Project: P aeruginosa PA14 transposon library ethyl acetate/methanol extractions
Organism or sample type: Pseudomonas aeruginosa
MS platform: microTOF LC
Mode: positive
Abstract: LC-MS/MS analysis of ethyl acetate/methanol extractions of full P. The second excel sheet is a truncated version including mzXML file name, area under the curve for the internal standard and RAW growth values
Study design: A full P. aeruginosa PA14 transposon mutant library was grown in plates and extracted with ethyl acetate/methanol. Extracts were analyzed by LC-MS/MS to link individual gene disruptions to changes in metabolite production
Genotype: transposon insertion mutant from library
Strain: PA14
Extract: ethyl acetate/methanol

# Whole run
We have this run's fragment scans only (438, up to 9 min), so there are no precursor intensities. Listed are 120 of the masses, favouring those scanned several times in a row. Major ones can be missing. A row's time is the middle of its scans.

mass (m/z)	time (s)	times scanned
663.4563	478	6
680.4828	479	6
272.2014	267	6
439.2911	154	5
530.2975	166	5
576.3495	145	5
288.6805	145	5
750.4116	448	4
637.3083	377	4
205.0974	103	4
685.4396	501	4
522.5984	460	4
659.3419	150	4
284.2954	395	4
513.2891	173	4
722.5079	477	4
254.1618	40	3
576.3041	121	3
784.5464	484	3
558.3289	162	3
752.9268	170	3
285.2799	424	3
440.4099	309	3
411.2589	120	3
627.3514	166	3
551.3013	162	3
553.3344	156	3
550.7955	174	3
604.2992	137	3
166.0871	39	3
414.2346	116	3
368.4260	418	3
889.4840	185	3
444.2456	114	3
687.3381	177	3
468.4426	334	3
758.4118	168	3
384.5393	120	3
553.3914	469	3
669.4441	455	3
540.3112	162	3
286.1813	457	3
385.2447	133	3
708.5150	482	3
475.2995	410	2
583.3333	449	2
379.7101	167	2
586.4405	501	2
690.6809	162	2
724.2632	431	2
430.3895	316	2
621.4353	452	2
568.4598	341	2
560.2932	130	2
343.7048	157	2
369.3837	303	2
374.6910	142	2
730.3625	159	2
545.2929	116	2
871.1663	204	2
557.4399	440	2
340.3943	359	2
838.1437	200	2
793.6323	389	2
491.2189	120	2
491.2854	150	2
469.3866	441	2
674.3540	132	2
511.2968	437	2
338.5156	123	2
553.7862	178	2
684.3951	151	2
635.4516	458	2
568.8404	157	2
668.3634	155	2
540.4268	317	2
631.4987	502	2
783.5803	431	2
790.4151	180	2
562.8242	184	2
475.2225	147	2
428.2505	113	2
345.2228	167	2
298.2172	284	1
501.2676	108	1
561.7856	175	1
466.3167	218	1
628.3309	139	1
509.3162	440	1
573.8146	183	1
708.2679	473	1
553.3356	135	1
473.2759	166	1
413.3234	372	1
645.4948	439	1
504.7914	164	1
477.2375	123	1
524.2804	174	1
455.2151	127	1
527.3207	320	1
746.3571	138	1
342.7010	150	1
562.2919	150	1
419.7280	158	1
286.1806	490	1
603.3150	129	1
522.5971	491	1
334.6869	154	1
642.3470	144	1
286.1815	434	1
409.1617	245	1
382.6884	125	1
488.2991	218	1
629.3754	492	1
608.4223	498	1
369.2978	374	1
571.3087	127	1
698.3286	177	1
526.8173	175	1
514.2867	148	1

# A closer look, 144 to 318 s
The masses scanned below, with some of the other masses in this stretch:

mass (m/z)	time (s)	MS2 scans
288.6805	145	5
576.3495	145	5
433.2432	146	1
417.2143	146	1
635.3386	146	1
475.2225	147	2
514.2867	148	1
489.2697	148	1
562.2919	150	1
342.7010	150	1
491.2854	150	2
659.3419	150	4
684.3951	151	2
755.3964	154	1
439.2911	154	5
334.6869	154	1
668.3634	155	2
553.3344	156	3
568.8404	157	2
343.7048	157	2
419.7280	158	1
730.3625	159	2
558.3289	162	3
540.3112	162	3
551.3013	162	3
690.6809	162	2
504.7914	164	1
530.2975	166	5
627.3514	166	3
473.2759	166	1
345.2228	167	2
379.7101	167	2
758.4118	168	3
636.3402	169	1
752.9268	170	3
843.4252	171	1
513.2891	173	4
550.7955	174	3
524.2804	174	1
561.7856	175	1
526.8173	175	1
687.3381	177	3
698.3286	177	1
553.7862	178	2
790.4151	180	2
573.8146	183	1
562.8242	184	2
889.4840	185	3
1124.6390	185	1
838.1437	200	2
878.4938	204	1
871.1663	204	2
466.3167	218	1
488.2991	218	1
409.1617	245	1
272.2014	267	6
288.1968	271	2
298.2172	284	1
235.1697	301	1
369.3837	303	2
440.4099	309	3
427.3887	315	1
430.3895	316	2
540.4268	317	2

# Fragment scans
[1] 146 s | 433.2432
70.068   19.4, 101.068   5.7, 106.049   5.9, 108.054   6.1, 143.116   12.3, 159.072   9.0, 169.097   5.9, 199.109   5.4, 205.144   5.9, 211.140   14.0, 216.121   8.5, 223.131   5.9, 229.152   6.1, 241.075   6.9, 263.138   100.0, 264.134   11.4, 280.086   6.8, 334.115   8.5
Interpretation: Ion formula probably C22H33N4O5+. Estimated probability 0.58.
Candidates for C22H32N4O5 [M+H]+, with the chance of each: CC(N)C(=O)NC(C(=O)N1CCCC1C(=O)NC(Cc1ccccc1)C(=O)O)C(C)C (22%) | CC(C)CC(NC(=O)CN)C(=O)N1CCCC1C(=O)NC(Cc1ccccc1)C(=O)O (in silico) (3%) | CCC(C)C(NC(=O)CN)C(=O)N1CCCC1C(=O)NC(Cc1ccccc1)C(=O)O (in silico) (3%) | not listed (72%)
Peak formulas, by exact mass: 264.134: C13H18N3O3+ | 229.152: C11H21N2O3+ | 211.140: C6H19N4O4+ | 199.109: C9H15N2O3+ | 169.097: C8H13N2O2+ | 143.116: C7H15N2O+ | 108.054: C5H6N3+ | 106.049: C3H8NO3+

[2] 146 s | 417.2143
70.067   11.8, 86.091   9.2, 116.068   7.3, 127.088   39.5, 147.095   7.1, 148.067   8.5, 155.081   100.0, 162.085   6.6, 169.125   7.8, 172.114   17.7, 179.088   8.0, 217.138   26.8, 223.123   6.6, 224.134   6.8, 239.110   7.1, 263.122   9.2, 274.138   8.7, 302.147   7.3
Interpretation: Ion formula probably C21H29N4O5+. Estimated probability 0.58.
Candidates for C21H28N4O5 [M+H]+, with the chance of each: NCC(=O)N1CCCC1C(=O)NC(Cc1ccccc1)C(=O)N1CCCC1C(=O)O (in silico) (11%) | not listed (89%)
Peak formulas, by exact mass: 302.147: C16H20N3O3+ | 274.138: C11H20N3O5+ | 223.123: C15H15N2+ | 172.114: C12H14N+ | 155.081: C7H11N2O2+ | 127.088: C6H11N2O+ | 70.067: C4H8N+

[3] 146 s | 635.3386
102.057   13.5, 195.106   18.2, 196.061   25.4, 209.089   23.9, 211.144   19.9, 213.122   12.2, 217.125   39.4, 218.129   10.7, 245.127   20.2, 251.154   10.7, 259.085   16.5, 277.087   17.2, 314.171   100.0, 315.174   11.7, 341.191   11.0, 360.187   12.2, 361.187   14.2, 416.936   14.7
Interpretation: Ion formula probably C30H47N6O9+. A better scan would help confirm this. Estimated probability 0.73.
Peak formulas, by exact mass: 360.187: C14H26N5O6+ | 314.171: C14H24N3O5+ | 251.154: C17H19N2+ | 213.122: C10H17N2O3+ | 211.144: C11H19N2O2+ | 209.089: C5H13N4O5+

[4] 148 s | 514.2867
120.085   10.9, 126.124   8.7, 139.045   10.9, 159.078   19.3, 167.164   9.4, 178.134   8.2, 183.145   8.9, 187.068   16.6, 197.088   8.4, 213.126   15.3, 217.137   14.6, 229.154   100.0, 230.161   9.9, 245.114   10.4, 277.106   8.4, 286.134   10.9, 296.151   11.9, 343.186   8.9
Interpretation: Likely formula C23H39N5O8 ([M+H]+, ion C23H40N5O8+). A better scan would help confirm this. Estimated probability 0.85.
Peak formulas, by exact mass: 296.151: C15H22NO5+ | 286.134: C7H20N5O7+ | 230.161: C9H20N5O2+ | 229.154: C11H21N2O3+ | 213.126: C15H17O+ | 197.088: C4H13N4O5+ | 178.134: C10H16N3+ | 159.078: C6H11N2O3+

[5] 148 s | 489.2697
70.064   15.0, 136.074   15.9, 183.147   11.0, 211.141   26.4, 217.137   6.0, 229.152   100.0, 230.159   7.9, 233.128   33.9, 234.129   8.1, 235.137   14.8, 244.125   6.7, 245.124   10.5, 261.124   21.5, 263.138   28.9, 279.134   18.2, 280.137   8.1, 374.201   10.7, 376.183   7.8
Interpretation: Ion formula probably C25H37N4O6+. A better scan would help confirm this. Estimated probability 0.85.
Peak formulas, by exact mass: 376.183: C19H26N3O5+ | 279.134: C14H19N2O4+ | 245.124: C9H17N4O4+ | 233.128: C13H17N2O2+ | 211.141: C6H19N4O4+ | 183.147: C10H19N2O+ | 70.064: C4H8N+

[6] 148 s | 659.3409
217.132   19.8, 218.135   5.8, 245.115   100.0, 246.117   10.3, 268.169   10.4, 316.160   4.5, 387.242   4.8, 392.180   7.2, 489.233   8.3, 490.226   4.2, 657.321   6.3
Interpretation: [M+H]+ of C32H46N6O9; probably CC(NC(=O)C(N)C(C)C)C(=O)N1CCCC1C(=O)NC(Cc1ccccc1)C(=O)N1CCCC1C(=O)NC(CCC(=O)O)C(=O)O or a near isomer. Estimated probability 0.77. Class: Carboxylic acids and derivatives.
Peak formulas, by exact mass: 268.169: C18H22NO+

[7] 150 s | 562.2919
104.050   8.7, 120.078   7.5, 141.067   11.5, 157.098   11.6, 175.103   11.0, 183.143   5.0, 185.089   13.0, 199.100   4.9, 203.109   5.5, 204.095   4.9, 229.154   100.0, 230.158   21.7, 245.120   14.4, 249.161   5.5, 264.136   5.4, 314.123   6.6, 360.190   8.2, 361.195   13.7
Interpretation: Likely formula C24H43N5O8S ([M+H]+, ion C24H44N5O8S+). A better scan would help confirm this. Estimated probability 0.83.
Peak formulas, by exact mass: 229.154: C11H21N2O3+ | 204.095: C7H14N3O4+ | 203.109: C10H19O2S+ | 157.098: C7H13N2O2+ | 141.067: C6H9N2O2+ | 104.050: C7H6N+

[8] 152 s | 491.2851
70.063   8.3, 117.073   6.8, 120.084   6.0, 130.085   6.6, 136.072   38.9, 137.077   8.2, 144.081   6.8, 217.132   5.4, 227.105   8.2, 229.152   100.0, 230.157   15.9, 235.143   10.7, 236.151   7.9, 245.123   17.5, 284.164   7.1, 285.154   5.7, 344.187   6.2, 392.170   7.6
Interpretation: Ion formula probably C25H39N4O6+. Estimated probability 0.56.
Candidates for C25H38N4O6 [M+H]+, with the chance of each: tyrosyl-l-valyl-l-prolyl-l-leucine, CC(C)CC(NC(=O)C1CCCN1C(=O)C(NC(=O)C(N)Cc1ccc(O)cc1)C(C)C)C(=O)O (32%) | not listed (68%)
Peak formulas, by exact mass: 344.187: C20H26NO4+ | 285.154: C12H21N4O4+ | 284.164: C18H22NO2+ | 245.123: C9H17N4O4+ | 236.151: C10H22NO5+ | 235.143: C13H19N2O2+ | 229.152: C11H21N2O3+ | 144.081: C10H10N+ | 136.072: C3H10N3O3+ | 70.063: C4H8N+

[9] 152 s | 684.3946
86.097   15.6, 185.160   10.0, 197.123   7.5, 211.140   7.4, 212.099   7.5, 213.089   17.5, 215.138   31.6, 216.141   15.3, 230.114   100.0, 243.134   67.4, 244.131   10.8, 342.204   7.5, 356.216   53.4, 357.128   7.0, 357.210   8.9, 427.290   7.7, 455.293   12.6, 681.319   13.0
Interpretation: Likely formula C31H53N7O10 ([M+H]+, ion C31H54N7O10+). Estimated probability 0.89.
Peak formulas, by exact mass: 215.138: C10H19N2O3+ | 211.140: C6H19N4O4+ | 197.123: C5H17N4O4+ | 86.097: C5H12N+

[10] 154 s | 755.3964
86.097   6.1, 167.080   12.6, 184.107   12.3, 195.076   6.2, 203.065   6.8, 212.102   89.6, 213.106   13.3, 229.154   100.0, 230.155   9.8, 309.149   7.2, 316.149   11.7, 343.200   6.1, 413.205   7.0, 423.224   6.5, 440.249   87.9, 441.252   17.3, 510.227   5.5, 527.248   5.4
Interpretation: Likely formula C33H54N8O12 ([M+H]+, ion C33H55N8O12+). Estimated probability 0.89.
Peak formulas, by exact mass: 212.102: C9H14N3O3+ | 195.076: C9H11N2O3+ | 184.107: C8H14N3O2+ | 86.097: C5H12N+

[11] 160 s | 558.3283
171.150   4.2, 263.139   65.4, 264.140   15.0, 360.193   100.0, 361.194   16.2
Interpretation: [M+H]+ of C29H43N5O6; probably CC(C)C(N)C(=O)NC(C(=O)N1CCCC1C(=O)N1CCCC1C(=O)NC(Cc1ccccc1)C(=O)O)C(C)C or a near isomer. Estimated probability 0.78. Class: Polypeptides.
Peak formulas, by exact mass: 360.193: C19H26N3O4+ | 263.139: C14H19N2O3+ | 171.150: C9H19N2O+

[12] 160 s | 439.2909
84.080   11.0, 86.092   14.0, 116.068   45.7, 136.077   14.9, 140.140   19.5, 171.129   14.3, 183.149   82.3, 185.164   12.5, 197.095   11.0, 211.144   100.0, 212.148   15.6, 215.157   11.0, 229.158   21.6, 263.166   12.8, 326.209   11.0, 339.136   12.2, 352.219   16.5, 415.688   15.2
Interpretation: Likely formula C22H38N4O5 ([M+H]+, ion C22H39N4O5+). A better scan would help confirm this. Estimated probability 0.90.
Candidates for C22H38N4O5 [M+H]+, with the chance of each: CCC(C)C(N)C(=O)N1CCCC1C(=O)NC(CC(C)C)C(=O)N1CCCC1C(=O)O (in silico) (6%) | CC(C)CC(N)C(=O)N1CCCC1C(=O)NC(CC(C)C)C(=O)N1CCCC1C(=O)O (in silico) (6%) | CCC(C)C(NC(=O)C1CCCN1C(=O)C(N)CC(C)C)C(=O)N1CCCC1C(=O)O (in silico) (4%) | not listed (84%)
Peak formulas, by exact mass: 229.158: C16H21O+ | 211.144: C11H19N2O2+ | 185.164: C10H21N2O+ | 183.149: C10H19N2O+ | 136.077: C8H10NO+ | 84.080: C5H10N+

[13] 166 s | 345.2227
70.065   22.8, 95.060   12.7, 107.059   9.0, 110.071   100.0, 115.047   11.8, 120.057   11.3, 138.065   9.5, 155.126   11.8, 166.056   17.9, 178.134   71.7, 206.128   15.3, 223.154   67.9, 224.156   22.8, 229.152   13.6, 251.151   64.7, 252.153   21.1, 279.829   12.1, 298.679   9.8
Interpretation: Likely magnesium adduct ion: MgC13H34N2O5Na+. Estimated probability 0.51.

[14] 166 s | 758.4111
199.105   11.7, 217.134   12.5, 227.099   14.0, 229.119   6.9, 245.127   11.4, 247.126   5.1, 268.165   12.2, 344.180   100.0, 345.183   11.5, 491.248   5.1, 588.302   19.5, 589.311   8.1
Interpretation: Likely formula C37H55N7O10 ([M+H]+, ion C37H56N7O10+). Estimated probability 0.87.
Candidates for C37H55N7O10 [M+H]+, with the chance of each: CC(NC(=O)C(N)C(C)C)C(=O)N1CCCC1C(=O)NC(Cc1ccccc1)C(=O)N1CCCC1C(=O)NC(CCC(=O)O)C(=O)NC(C(=O)O)C(C)C (in silico) (22%) | not listed (78%)
Peak formulas, by exact mass: 247.126: C10H19N2O5+ | 227.099: C5H15N4O6+ | 217.134: C13H17N2O+ | 199.105: C4H15N4O5+

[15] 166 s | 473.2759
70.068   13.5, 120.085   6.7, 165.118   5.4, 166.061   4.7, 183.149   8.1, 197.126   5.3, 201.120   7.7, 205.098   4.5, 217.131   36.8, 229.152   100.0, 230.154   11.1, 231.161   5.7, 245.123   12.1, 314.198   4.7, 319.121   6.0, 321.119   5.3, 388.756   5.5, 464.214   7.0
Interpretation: Likely formula C25H36N4O5 ([M+H]+, ion C25H37N4O5+). Estimated probability 0.88. Class: Polypeptides. A better scan would help confirm this.
Candidates for C25H36N4O5 [M+H]+, with the chance of each: CCC(C)C(NC(=O)C1CCCN1C(=O)C(Cc1ccccc1)NC(=O)C1CCCN1)C(=O)O (in silico) (15%) | CC(C)CC(NC(=O)C1CCCN1C(=O)C(Cc1ccccc1)NC(=O)C1CCCN1)C(=O)O (in silico) (3%) | not listed (82%)
Peak formulas, by exact mass: 321.119: C14H17N4O5+ | 314.198: C16H28NO5+ | 245.123: C9H17N4O4+ | 229.152: C11H21N2O3+ | 205.098: C11H13N2O2+ | 197.126: C5H17N4O4+ | 183.149: C10H19N2O+ | 166.061: C7H8N3O2+

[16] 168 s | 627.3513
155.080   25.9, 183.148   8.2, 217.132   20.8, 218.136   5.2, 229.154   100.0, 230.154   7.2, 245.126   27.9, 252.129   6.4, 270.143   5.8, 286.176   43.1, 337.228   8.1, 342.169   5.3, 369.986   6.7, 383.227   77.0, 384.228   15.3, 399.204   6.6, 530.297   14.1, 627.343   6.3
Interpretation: [M+H]+ of C32H46N6O7; a weak lead is Isoleucine, L-prolyl-phenylalanyl-prolylglycyl-prolyl-, CCC(C)C(NC(=O)C1CCCN1C(=O)CNC(=O)C1CCCN1C(=O)C(Cc1ccccc1)NC(=O)C1CCCN1)C(=O)O or something close to it. Estimated probability 0.69.
Peak formulas, by exact mass: 627.343: C32H47N6O7+ (precursor) | 530.297: C27H40N5O6+ (loss of C5H7NO) | 399.204: C21H27N4O4+ | 337.228: C22H29N2O+ | 286.176: C13H24N3O4+ | 252.129: C7H18N5O5+ | 230.154: C15H20NO+ | 229.154: C11H21N2O3+ | 155.080: C7H11N2O2+

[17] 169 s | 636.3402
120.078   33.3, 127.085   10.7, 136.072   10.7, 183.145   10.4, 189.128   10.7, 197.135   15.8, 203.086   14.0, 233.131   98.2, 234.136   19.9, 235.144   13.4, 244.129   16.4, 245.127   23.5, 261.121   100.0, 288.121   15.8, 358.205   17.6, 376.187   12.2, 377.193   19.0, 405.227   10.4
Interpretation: Ion formula probably C34H46N5O7+. Estimated probability 0.56.
Candidates for C34H45N5O7 [M+H]+, with the chance of each: CCC(C)C(NC(=O)C1CCCN1C(=O)C(N)Cc1ccc(O)cc1)C(=O)N1CCCC1C(=O)NC(Cc1ccccc1)C(=O)O (22%) | CCC(C)C(NC(=O)C1CCCN1C(=O)C(Cc1ccccc1)NC(=O)C1CCCN1C(=O)C(N)Cc1ccc(O)cc1)C(=O)O (9%) | not listed (69%)
Peak formulas, by exact mass: 245.127: C14H17N2O2+ | 244.129: C10H18N3O4+ | 235.144: C13H19N2O2+ | 203.086: C16H11+ | 189.128: C13H17O+ | 136.072: C3H10N3O3+

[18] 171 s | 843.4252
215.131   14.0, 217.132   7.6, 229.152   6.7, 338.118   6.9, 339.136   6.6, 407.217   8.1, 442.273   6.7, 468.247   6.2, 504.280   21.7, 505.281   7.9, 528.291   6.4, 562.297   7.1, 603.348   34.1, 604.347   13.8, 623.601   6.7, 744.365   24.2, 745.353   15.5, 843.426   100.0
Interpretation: Likely formula C38H60N8O12 ([M+Na]+, ion C38H60N8NaO12+). This ion alone may not settle the call. Estimated probability 0.87.

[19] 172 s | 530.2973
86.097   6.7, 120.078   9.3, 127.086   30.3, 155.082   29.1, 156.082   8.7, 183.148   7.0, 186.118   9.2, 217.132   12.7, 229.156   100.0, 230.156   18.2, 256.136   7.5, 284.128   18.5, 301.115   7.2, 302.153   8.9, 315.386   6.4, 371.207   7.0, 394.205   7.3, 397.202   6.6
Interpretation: [M+H]+ of C27H39N5O6; a weak lead is CCC(C)C(NC(=O)C1CCCN1C(=O)C(Cc1ccccc1)NC(=O)C1CCCN1C(=O)CN)C(=O)O or something close to it. Estimated probability 0.51.
Candidates for C27H39N5O6 [M+H]+, with the chance of each: CCC(C)C(NC(=O)C1CCCN1C(=O)C(Cc1ccccc1)NC(=O)C1CCCN1C(=O)CN)C(=O)O (28%) | CC(C)CC(NC(=O)C1CCCN1C(=O)C(Cc1ccccc1)NC(=O)C1CCCN1C(=O)CN)C(=O)O (17%) | not listed (55%)
Peak formulas, by exact mass: 371.207: C20H27N4O3+ | 302.153: C16H20N3O3+ | 284.128: C17H18NO3+ | 230.156: C15H20NO+ | 183.148: C10H19N2O+ | 155.082: C7H11N2O2+ | 127.086: C6H11N2O+ | 86.097: C5H12N+

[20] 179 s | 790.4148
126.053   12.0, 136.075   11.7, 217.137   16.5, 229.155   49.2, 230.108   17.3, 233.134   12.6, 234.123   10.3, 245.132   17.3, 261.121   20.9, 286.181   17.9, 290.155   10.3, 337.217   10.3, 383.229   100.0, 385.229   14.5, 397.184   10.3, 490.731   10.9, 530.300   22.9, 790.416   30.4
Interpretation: [M+H]+ of C41H55N7O9; a weak lead is CCC(C)C(NC(=O)C1CCCN1C(=O)CNC(=O)C1CCCN1C(=O)C(Cc1ccccc1)NC(=O)C1CCCN1C(=O)C(N)Cc1ccc(O)cc1)C(=O)O or something close to it. Estimated probability 0.54.
Peak formulas, by exact mass: 790.416: C41H56N7O9+ (precursor) | 245.132: C19H17+ | 234.123: C12H16N3O2+ | 229.155: C11H21N2O3+ | 136.075: C8H10NO+

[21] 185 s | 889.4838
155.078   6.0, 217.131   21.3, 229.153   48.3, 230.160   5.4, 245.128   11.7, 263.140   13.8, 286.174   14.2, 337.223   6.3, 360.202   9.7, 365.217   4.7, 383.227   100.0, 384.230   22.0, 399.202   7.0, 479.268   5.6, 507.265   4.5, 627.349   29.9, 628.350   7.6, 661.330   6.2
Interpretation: [M+H]+ of C46H64N8O10; a weak lead is CCC(C)C(NC(=O)C1CCCN1C(=O)CNC(=O)C1CCCN1C(=O)C(Cc1ccccc1)NC(=O)C1CCCN1C(=O)C(Cc1ccc(O)cc1)NC(=O)C(N)C(C)C)C(=O)O or something close to it. Estimated probability 0.51.
Candidates for C46H64N8O10 [M+H]+, with the chance of each: CCC(C)C(NC(=O)C1CCCN1C(=O)CNC(=O)C1CCCN1C(=O)C(Cc1ccccc1)NC(=O)C1CCCN1C(=O)C(Cc1ccc(O)cc1)NC(=O)C(N)C(C)C)C(=O)O (38%) | not listed (62%)
Peak formulas, by exact mass: 263.140: C14H19N2O3+ | 230.160: C9H20N5O2+

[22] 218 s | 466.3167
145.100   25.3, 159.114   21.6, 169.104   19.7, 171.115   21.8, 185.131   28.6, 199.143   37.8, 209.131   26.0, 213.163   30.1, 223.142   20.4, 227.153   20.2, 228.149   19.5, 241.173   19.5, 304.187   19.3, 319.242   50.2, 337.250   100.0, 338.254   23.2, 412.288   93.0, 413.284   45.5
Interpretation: [M+H]+ of C26H43NO6, probably glycocholic acid, CC(CCC(=O)NCC(=O)O)C1CCC2C3C(O)CC4CC(O)CCC4(C)C3CC(O)C12C. Estimated probability 0.80.
Candidates for C26H43NO6 [M+H]+, with the chance of each: glycocholic acid, CC(CCC(=O)NCC(=O)O)C1CCC2C3C(O)CC4CC(O)CCC4(C)C3CC(O)C12C (80%) | CC(CCC(=O)NCC(=O)O)C1CCC2C3(O)CCC4CC(O)CCC4(C)C3CC(O)C12C (6%) | not listed (14%)
Peak formulas, by exact mass: 412.288: C26H38NO3+ (loss of 3 H2O) | 337.250: C24H33O+ | 319.242: C24H31+ | 213.163: C16H21+ | 209.131: C16H17+ | 185.131: C14H17+ | 171.115: C13H15+ | 145.100: C11H13+

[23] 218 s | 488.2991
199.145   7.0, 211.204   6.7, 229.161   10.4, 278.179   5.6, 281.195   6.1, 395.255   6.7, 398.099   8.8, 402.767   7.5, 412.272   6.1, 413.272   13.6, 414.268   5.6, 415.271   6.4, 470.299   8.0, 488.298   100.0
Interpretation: Appears at about the same time as scan 22, and together they fit one molecule, C26H43NO6, as [M+H]+ there and [M+Na]+ here. [M+Na]+ of C26H43NO6; probably glycocholic acid, CC(CCC(=O)NCC(=O)O)C1CCC2C3C(O)CC4CC(O)CCC4(C)C3CC(O)C12C or a near isomer. A better scan would help confirm this. Estimated probability 0.85.
Candidates for C26H43NO6 [M+Na]+, with the chance of each: glycocholic acid, CC(CCC(=O)NCC(=O)O)C1CCC2C3C(O)CC4CC(O)CCC4(C)C3CC(O)C12C (29%) | glycohyocholic acid, CC(CCC(=O)NCC(=O)O)C1CCC2C3C(O)C(O)C4CC(O)CCC4(C)C3CCC12C (9%) | CC(CCC(=O)NCC(=O)O)C1CCC2C3(O)CCC4CC(O)CCC4(C)C3CC(O)C12C (4%) | CC(CCC(=O)O)C1CCC2C3C(O)CC4CC(OC(=O)CN)CCC4(C)C3CC(O)C12C (3%) | not listed (55%)
Peak formulas, by exact mass: 488.298: C26H43NNaO6+ (precursor) | 414.268: C25H36NO4+ | 413.272: C26H37O4+ | 412.272: C22H38NO6+ (loss of C4H5Na) | 281.195: C13H29O6+ | 211.204: C14H27O+

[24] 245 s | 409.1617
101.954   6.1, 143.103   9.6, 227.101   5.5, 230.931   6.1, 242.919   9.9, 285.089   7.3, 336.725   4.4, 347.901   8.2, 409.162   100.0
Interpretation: Ion formula probably C22H26NaO6+. This ion alone may not settle the call.

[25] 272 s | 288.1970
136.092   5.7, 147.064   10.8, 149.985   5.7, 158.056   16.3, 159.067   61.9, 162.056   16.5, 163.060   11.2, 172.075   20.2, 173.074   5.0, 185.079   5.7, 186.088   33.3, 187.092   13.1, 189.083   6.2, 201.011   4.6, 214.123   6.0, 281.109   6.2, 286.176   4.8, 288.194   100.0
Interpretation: Composition C18H26NO2+; not identified further. A better scan would help confirm this. Estimated probability 0.90.
Peak formulas, by exact mass: 288.194: C18H26NO2+ (precursor) | 214.123: C14H16NO+ (loss of C4H10O) | 172.075: C11H10NO+ | 162.056: C9H8NO2+

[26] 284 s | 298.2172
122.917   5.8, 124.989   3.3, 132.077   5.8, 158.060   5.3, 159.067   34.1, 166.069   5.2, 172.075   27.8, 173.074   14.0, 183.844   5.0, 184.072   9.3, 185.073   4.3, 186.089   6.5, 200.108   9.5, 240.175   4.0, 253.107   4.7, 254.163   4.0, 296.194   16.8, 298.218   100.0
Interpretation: Likely formula C20H27NO ([M+H]+, ion C20H28NO+). Estimated probability 0.86.
Candidates for C20H27NO [M+H]+, with the chance of each: 2-[(Z)-undec-4-enyl]-1H-quinolin-4-one, CCCCCCC=CCCCc1cc(=O)c2ccccc2[nH]1 (10%) | 2-undec-3-enyl-1H-quinolin-4-one, CCCCCCCC=CCCc1cc(=O)c2ccccc2[nH]1 (5%) | 3-ethyl-2-non-1-enyl-1H-quinolin-4-one, CCCCCCCC=Cc1[nH]c2ccccc2c(=O)c1CC (4%) | not listed (81%)
Peak formulas, by exact mass: 298.218: C20H28NO+ (precursor) | 240.175: C17H22N+ (loss of C3H6O) | 200.108: C13H14NO+ (loss of C7H14) | 186.089: C12H12NO+ | 172.075: C11H10NO+ | 158.060: C10H8NO+

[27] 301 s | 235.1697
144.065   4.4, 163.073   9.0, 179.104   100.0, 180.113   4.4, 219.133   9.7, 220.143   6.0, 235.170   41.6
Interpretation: Ion formula probably C15H23O2+. A better scan would help confirm this. Much of the strong signal is not assigned to this ion.

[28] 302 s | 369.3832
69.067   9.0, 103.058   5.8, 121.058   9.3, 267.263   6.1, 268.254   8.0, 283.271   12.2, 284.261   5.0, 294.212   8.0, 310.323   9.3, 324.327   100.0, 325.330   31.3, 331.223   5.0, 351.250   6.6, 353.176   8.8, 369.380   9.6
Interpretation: [M+H]+ of C23H48N2O; a weak lead is Stearamidopropyl dimethylamine, CCCCCCCCCCCCCCCCCC(=O)NCCCN(C)C or something close to it. Estimated probability 0.59.
Peak formulas, by exact mass: 369.380: C23H49N2O+ (precursor) | 324.327: C21H42NO+ (loss of C2H7N)

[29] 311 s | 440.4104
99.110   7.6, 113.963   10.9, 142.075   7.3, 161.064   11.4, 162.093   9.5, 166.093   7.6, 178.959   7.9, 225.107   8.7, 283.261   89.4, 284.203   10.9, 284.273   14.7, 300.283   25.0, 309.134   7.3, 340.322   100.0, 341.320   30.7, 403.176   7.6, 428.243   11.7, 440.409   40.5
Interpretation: Likely formula C27H53NO3 ([M+H]+, ion C27H54NO3+). A better scan would help confirm this. Estimated probability 0.82.
Candidates for C27H53NO3 [M+H]+, with the chance of each: CCCCCCCCCCCCCCCC(=O)OCCN1C(C)(C)CC(O)CC1(C)C (in silico) (18%) | not listed (82%)
Peak formulas, by exact mass: 440.409: C27H54NO3+ (precursor) | 341.320: C25H41+ | 340.322: C21H42NO2+ | 283.261: C18H35O2+

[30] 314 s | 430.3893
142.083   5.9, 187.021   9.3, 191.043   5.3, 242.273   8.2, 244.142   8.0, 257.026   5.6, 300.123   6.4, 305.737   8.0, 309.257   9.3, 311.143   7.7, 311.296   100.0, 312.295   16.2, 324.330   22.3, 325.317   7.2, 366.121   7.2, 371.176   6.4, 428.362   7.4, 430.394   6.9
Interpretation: Ion formula probably C25H52NO4+. A better scan would help confirm this. Estimated probability 0.78.
Candidates, with the chance of each: 2-[2-[2-(methylamino)ethoxy]ethoxy]ethyl octadecanoate, CCCCCCCCCCCCCCCCCC(=O)OCCOCCOCCNC as [M+H]+ (13%) | bis(2-hydroxyethyl)-methyl-(2-octadecanoyloxyethyl)azanium, CCCCCCCCCCCCCCCCCC(=O)OCC[N+](C)(CCO)CCO as [M]+ (3%) | CCCCCCCCCCCCCCCCCC(=O)OCCN(C)CCOCCO as [M+H]+ (in silico) (3%) | not listed (81%)
Peak formulas, by exact mass: 430.394: C25H52NO4+ (precursor) | 324.330: C21H42NO+ | 311.296: C20H39O2+

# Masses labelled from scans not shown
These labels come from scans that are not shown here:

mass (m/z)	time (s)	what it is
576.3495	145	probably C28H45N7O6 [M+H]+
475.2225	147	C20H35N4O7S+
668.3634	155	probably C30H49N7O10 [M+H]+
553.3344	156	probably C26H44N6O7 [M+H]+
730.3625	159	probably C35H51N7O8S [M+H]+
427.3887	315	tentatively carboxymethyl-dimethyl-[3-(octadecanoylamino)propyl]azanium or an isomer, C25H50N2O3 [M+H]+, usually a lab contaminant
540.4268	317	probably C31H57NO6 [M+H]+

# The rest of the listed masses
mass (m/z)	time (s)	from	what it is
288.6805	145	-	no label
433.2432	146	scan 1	tentatively C22H33N4O5+
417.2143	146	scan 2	tentatively C21H29N4O5+
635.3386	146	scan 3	tentatively C30H47N6O9+
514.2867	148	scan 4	probably C23H39N5O8 [M+H]+
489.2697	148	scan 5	tentatively C25H37N4O6+
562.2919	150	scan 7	probably C24H43N5O8S [M+H]+
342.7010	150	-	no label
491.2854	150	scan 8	tentatively C25H39N4O6+
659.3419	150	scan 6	likely CC(NC(=O)C(N)C(C)C)C(=O)N1CCCC1C(=O)NC(Cc1ccccc1)C(=O)N1CCCC1C(=O)NC(CCC(=O)O)C(=O)O or an isomer, C32H46N6O9 [M+H]+
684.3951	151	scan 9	probably C31H53N7O10 [M+H]+
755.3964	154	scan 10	probably C33H54N8O12 [M+H]+
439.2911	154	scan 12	probably C22H38N4O5 [M+H]+
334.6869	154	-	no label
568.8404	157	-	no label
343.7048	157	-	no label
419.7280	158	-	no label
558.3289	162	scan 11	likely CC(C)C(N)C(=O)NC(C(=O)N1CCCC1C(=O)N1CCCC1C(=O)NC(Cc1ccccc1)C(=O)O)C(C)C or an isomer, C29H43N5O6 [M+H]+
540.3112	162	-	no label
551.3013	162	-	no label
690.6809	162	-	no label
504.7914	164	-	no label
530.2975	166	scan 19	tentatively CCC(C)C(NC(=O)C1CCCN1C(=O)C(Cc1ccccc1)NC(=O)C1CCCN1C(=O)CN)C(=O)O or an isomer, C27H39N5O6 [M+H]+
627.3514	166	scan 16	tentatively Isoleucine, L-prolyl-phenylalanyl-prolylglycyl-prolyl- or an isomer, C32H46N6O7 [M+H]+
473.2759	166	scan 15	probably C25H36N4O5 [M+H]+
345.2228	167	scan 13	probably a magnesium adduct ion
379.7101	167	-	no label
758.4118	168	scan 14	probably C37H55N7O10 [M+H]+
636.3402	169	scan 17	tentatively C34H46N5O7+
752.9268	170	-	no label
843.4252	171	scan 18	probably C38H60N8O12 [M+Na]+
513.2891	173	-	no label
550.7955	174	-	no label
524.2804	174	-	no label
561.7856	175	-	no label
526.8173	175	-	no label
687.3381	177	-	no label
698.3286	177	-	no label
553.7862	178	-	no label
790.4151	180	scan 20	tentatively CCC(C)C(NC(=O)C1CCCN1C(=O)CNC(=O)C1CCCN1C(=O)C(Cc1ccccc1)NC(=O)C1CCCN1C(=O)C(N)Cc1ccc(O)cc1)C(=O)O or an isomer, C41H55N7O9 [M+H]+
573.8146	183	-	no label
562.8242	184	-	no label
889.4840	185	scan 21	tentatively CCC(C)C(NC(=O)C1CCCN1C(=O)CNC(=O)C1CCCN1C(=O)C(Cc1ccccc1)NC(=O)C1CCCN1C(=O)C(Cc1ccc(O)cc1)NC(=O)C(N)C(C)C)C(=O)O or an isomer, C46H64N8O10 [M+H]+
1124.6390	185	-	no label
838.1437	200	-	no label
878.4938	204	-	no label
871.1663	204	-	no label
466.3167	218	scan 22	likely glycocholic acid, C26H43NO6 [M+H]+
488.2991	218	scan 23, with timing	probably [M+Na]+ of the molecule that gives 466.3167 (likely glycocholic acid)
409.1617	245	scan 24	tentatively C22H26NaO6+
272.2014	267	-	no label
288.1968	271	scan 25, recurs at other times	probably C18H26NO2+ (perhaps background, or a peak's tail)
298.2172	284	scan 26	probably C20H27NO [M+H]+
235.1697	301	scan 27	tentatively C15H23O2+ (the spectrum may be mixed)
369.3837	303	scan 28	tentatively Stearamidopropyl dimethylamine or an isomer, C23H48N2O [M+H]+, usually a lab contaminant
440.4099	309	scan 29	probably C27H53NO3 [M+H]+
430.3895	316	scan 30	tentatively C25H52NO4+

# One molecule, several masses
- At 218 s, 2 masses probably come from one molecule, likely glycocholic acid (C26H43NO6): 466.3167 [M+H]+ and 488.2991 [M+Na]+.